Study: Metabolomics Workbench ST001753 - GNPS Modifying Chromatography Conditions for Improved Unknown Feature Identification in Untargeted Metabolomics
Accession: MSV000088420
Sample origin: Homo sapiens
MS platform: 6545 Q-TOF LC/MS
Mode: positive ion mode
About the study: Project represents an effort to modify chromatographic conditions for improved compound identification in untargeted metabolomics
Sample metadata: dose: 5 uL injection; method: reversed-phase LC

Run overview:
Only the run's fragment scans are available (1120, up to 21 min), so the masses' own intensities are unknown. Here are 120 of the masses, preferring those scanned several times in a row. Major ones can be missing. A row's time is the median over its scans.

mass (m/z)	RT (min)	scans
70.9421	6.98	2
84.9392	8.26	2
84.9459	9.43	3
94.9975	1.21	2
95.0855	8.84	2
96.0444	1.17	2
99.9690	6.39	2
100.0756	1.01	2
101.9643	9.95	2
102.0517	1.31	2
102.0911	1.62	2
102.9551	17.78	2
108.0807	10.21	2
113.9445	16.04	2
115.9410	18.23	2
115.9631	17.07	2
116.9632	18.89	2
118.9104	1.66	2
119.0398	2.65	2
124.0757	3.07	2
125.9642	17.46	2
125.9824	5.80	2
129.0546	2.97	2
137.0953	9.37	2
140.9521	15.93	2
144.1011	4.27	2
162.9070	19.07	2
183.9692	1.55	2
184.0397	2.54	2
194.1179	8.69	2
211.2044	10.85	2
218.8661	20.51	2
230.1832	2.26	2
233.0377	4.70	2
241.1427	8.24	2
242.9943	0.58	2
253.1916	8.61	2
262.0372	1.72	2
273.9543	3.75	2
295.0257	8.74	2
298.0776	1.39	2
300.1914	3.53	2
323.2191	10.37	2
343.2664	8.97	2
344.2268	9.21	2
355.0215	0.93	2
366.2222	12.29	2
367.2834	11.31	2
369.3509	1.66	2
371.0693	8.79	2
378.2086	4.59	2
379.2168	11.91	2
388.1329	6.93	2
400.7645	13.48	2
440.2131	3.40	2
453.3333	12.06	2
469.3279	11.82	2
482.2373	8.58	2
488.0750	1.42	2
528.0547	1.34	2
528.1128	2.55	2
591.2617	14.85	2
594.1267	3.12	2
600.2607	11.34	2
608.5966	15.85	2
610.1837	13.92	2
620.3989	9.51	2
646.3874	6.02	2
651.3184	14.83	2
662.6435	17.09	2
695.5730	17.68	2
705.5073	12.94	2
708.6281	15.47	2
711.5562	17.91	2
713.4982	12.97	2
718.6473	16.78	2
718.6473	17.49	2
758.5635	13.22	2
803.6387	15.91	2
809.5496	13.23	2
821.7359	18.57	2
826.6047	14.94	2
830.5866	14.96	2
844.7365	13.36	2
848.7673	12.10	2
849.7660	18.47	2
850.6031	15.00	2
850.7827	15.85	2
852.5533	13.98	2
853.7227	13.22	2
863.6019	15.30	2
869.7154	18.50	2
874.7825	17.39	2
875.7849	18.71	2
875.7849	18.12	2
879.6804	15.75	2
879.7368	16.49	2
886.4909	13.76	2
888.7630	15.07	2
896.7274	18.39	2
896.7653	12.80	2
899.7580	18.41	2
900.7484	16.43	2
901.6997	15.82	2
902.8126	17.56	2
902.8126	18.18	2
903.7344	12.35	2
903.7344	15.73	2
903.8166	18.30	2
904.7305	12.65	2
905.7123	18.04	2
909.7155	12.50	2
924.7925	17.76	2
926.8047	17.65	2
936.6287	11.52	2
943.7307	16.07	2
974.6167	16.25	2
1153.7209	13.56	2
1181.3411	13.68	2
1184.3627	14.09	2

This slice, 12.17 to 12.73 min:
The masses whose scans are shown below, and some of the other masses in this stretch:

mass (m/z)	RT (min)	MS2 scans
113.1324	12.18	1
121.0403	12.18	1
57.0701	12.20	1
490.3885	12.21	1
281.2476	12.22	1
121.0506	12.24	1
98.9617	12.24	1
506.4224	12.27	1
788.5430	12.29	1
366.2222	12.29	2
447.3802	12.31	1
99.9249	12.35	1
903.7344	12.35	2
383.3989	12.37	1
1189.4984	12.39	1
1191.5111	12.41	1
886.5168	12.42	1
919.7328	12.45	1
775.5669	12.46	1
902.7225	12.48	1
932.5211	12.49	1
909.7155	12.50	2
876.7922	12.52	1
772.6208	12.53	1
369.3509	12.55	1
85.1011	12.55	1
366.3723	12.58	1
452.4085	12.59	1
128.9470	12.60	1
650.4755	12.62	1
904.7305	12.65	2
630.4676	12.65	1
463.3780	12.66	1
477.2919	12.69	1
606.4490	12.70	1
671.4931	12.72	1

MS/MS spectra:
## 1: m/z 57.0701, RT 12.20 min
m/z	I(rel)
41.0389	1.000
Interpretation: Ion formula C4H9+; adduct and structure open. Possibly formed in the source.

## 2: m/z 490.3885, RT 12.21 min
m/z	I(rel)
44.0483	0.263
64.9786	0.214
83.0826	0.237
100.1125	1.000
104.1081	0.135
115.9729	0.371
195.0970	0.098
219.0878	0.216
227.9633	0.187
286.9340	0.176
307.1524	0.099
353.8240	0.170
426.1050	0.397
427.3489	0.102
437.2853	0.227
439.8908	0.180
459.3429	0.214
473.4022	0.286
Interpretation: Neutral losses: CH5N to 459.3429. By mass alone: 100.1125 C6H14N+, 44.0483 C2H6N+.

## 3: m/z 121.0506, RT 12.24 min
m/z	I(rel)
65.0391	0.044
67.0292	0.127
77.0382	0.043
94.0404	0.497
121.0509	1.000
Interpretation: Neutral losses: HCN to 94.0404. Tentatively Purine, c1ncc2nc[nH]c2n1 or a related isomer (C5H4N4, [M+H]+).
Candidates for C5H4N4 [M+H]+, with the chance of each: 0.42 Purine, c1ncc2nc[nH]c2n1 | 0.58 not listed

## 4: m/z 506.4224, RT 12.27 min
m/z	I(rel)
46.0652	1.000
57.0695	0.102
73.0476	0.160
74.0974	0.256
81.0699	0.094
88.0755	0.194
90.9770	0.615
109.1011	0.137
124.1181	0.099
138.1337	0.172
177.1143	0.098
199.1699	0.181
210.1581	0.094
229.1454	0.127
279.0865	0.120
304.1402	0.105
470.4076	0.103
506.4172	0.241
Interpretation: By mass alone: 109.1011 C8H13+, 88.0755 C4H10NO+, 74.0974 C4H12N+, 57.0695 C4H9+, 46.0652 C2H8N+.

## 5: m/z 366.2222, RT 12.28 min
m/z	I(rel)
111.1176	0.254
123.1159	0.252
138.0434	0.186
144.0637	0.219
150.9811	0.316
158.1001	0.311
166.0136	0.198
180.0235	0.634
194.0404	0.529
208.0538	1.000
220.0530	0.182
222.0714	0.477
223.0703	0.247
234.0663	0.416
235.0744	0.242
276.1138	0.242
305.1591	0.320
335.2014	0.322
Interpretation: By mass alone: 111.1176 C8H15+.

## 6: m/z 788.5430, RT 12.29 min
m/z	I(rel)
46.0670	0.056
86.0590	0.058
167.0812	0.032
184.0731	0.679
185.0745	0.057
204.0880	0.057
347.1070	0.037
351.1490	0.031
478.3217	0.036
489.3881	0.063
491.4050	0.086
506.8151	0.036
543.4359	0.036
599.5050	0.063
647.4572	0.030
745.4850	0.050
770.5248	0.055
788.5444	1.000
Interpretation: Ion formula probably C42H79NO10P+.

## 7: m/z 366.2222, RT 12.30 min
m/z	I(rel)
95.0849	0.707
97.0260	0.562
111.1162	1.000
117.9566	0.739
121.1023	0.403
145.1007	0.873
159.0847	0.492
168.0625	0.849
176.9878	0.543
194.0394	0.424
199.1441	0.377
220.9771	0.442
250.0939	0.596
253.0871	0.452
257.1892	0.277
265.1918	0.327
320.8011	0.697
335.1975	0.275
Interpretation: By mass alone: 145.1007 C11H13+, 111.1162 C8H15+, 95.0849 C7H11+.

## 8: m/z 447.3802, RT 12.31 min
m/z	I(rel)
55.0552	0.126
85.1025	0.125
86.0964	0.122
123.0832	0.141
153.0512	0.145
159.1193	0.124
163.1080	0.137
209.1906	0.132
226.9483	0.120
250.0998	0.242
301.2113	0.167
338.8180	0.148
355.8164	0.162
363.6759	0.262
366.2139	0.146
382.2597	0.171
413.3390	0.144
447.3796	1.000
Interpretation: By mass alone: 86.0964 C5H12N+, 55.0552 C4H7+.

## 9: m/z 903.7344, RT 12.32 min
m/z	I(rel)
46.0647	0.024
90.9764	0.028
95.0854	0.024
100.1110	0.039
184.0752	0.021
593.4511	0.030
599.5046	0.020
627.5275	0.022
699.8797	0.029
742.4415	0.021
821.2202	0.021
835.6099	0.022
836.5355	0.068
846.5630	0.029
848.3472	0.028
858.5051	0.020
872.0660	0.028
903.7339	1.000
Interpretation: By mass alone: 100.1110 C6H14N+, 95.0854 C7H11+, 46.0647 C2H8N+.

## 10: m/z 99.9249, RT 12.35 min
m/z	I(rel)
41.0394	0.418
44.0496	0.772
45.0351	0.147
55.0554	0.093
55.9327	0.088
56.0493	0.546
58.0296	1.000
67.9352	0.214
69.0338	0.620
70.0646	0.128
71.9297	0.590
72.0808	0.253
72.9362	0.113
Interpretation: Neutral losses: CO to 71.9297.

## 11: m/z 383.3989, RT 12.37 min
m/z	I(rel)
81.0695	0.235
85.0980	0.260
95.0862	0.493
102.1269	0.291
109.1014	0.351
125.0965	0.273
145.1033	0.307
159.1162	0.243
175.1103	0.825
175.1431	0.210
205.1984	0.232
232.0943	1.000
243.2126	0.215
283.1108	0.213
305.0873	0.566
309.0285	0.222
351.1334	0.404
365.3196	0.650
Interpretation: By mass alone: 159.1162 C12H15+, 125.0965 C8H13O+, 109.1014 C8H13+, 102.1269 C6H16N+, 95.0862 C7H11+.

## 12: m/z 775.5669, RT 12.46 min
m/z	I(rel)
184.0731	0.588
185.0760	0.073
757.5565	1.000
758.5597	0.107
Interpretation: Neutral losses: H2O to 757.5565. Ion formula probably C42H81NO9P+. What was isolated is the M+1 isotope of that ion.

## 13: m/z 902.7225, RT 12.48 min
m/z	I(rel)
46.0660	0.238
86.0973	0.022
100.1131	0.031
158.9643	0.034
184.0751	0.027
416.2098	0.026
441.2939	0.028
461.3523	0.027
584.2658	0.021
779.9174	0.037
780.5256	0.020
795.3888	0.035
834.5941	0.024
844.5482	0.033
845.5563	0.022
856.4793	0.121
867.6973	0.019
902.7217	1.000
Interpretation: Assigned product ions: 184.0751 C12H10NO+, 100.1131 C6H14N+, 46.0660 C2H8N+. Ion formula probably C58H96NO6+.

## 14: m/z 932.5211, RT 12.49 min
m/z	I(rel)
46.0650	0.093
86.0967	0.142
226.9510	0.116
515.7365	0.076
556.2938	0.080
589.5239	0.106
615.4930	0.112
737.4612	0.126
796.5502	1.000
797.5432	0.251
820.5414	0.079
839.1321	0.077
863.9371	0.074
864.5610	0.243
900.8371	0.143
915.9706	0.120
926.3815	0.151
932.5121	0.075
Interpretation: By mass alone: 86.0967 C5H12N+, 46.0650 C2H8N+.

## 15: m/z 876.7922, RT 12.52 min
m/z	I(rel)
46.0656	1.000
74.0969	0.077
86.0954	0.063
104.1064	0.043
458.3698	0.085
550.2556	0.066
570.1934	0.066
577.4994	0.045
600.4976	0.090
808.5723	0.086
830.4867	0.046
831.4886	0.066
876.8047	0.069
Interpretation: By mass alone: 86.0954 C5H12N+, 74.0969 C4H12N+, 46.0656 C2H8N+.

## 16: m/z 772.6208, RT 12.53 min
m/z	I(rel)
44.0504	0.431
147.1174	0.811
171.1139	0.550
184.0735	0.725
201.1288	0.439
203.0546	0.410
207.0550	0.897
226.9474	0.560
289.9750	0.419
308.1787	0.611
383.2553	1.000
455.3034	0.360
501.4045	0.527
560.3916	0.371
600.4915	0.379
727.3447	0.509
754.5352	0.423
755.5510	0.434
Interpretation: By mass alone: 147.1174 C11H15+, 44.0504 C2H6N+.

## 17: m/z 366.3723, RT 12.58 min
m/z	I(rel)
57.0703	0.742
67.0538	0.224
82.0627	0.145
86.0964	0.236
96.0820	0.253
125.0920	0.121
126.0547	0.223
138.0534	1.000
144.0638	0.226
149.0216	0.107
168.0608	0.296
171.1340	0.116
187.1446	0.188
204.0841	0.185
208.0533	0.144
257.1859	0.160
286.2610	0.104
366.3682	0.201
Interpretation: By mass alone: 86.0964 C5H12N+, 67.0538 C5H7+, 57.0703 C4H9+.

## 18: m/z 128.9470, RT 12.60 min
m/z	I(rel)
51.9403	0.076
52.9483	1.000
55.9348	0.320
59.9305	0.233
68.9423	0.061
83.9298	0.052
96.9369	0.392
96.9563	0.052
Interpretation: Likely inorganic or metal-containing ion.

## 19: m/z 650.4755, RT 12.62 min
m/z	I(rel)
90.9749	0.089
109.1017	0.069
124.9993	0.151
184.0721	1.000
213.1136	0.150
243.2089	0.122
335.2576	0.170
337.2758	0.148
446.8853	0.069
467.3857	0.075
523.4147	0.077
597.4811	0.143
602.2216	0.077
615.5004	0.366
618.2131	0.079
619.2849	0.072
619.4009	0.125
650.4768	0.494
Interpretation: Fragments: 335.2576 C21H35O3+, 184.0721 C5H15NO4P+, 124.9993 C2H6O4P+. Fragments are those of a phosphatidylcholine. Mass fits PC 26:0, C34H68NO8P, as [M+H]+.

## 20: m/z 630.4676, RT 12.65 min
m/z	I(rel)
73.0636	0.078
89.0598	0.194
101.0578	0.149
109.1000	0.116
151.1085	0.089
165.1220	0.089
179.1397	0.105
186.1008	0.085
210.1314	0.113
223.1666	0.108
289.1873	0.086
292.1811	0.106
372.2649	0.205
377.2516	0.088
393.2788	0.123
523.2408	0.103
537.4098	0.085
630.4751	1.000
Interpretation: By mass alone: 165.1220 C6H17N2O3+, 89.0598 C4H9O2+.

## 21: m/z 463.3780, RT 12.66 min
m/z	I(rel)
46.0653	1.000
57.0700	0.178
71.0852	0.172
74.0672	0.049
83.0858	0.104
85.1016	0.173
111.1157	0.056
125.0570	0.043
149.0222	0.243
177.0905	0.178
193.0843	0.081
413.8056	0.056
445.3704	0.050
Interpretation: Ion formula probably C29H51O4+.

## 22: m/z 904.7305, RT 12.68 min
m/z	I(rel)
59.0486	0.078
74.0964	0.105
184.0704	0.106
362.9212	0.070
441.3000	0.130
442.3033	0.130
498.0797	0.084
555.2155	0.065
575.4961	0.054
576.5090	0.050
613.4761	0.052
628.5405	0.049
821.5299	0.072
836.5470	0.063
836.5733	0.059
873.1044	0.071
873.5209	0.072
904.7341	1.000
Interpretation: By mass alone: 74.0964 C4H12N+, 59.0486 C3H7O+.

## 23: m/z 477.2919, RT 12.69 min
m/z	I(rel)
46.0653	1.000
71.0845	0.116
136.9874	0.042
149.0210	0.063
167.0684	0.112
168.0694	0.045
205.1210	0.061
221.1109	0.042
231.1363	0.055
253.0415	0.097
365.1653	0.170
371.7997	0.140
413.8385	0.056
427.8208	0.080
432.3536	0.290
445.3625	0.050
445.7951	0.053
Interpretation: By mass alone: 71.0845 C5H11+, 46.0653 C2H8N+.

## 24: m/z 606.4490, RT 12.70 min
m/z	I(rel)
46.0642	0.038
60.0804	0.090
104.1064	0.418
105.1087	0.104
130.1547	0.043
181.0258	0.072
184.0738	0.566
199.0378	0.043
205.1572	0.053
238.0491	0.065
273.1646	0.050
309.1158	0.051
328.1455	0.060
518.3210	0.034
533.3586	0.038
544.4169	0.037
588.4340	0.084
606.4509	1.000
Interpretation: Fragments are those of a lysophosphatidylcholine. Mass fits LPC 24:1, C32H64NO7P, as [M+H]+.

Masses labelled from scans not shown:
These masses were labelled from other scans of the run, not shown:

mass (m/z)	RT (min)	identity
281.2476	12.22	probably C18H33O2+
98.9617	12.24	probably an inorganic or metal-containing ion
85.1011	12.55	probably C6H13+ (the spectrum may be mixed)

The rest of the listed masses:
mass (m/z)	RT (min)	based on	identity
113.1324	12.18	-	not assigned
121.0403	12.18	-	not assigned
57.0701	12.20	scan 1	probably C4H9+
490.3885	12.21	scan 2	not assigned
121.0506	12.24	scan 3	tentatively Purine or an isomer, C5H4N4 [M+H]+
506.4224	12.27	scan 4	not assigned
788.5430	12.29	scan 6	tentatively C42H79NO10P+
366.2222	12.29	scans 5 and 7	not assigned
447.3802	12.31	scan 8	not assigned
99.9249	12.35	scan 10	not assigned
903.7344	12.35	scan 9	not assigned
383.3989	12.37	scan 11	not assigned
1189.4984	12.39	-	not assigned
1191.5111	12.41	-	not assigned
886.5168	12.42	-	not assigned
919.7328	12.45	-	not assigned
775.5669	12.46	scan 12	perhaps an isotope peak of C42H81NO9P+
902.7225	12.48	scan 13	tentatively C58H96NO6+
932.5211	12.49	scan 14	not assigned
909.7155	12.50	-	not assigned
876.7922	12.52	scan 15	not assigned
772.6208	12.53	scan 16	not assigned
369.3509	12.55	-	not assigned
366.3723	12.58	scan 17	not assigned
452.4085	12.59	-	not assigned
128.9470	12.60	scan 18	probably an inorganic or metal-containing ion
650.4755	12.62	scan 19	PC 26:0, C34H68NO8P [M+H]+
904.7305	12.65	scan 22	not assigned
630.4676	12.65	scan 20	not assigned
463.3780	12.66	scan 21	tentatively C29H51O4+
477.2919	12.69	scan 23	not assigned
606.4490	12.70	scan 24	LPC 24:1, C32H64NO7P [M+H]+
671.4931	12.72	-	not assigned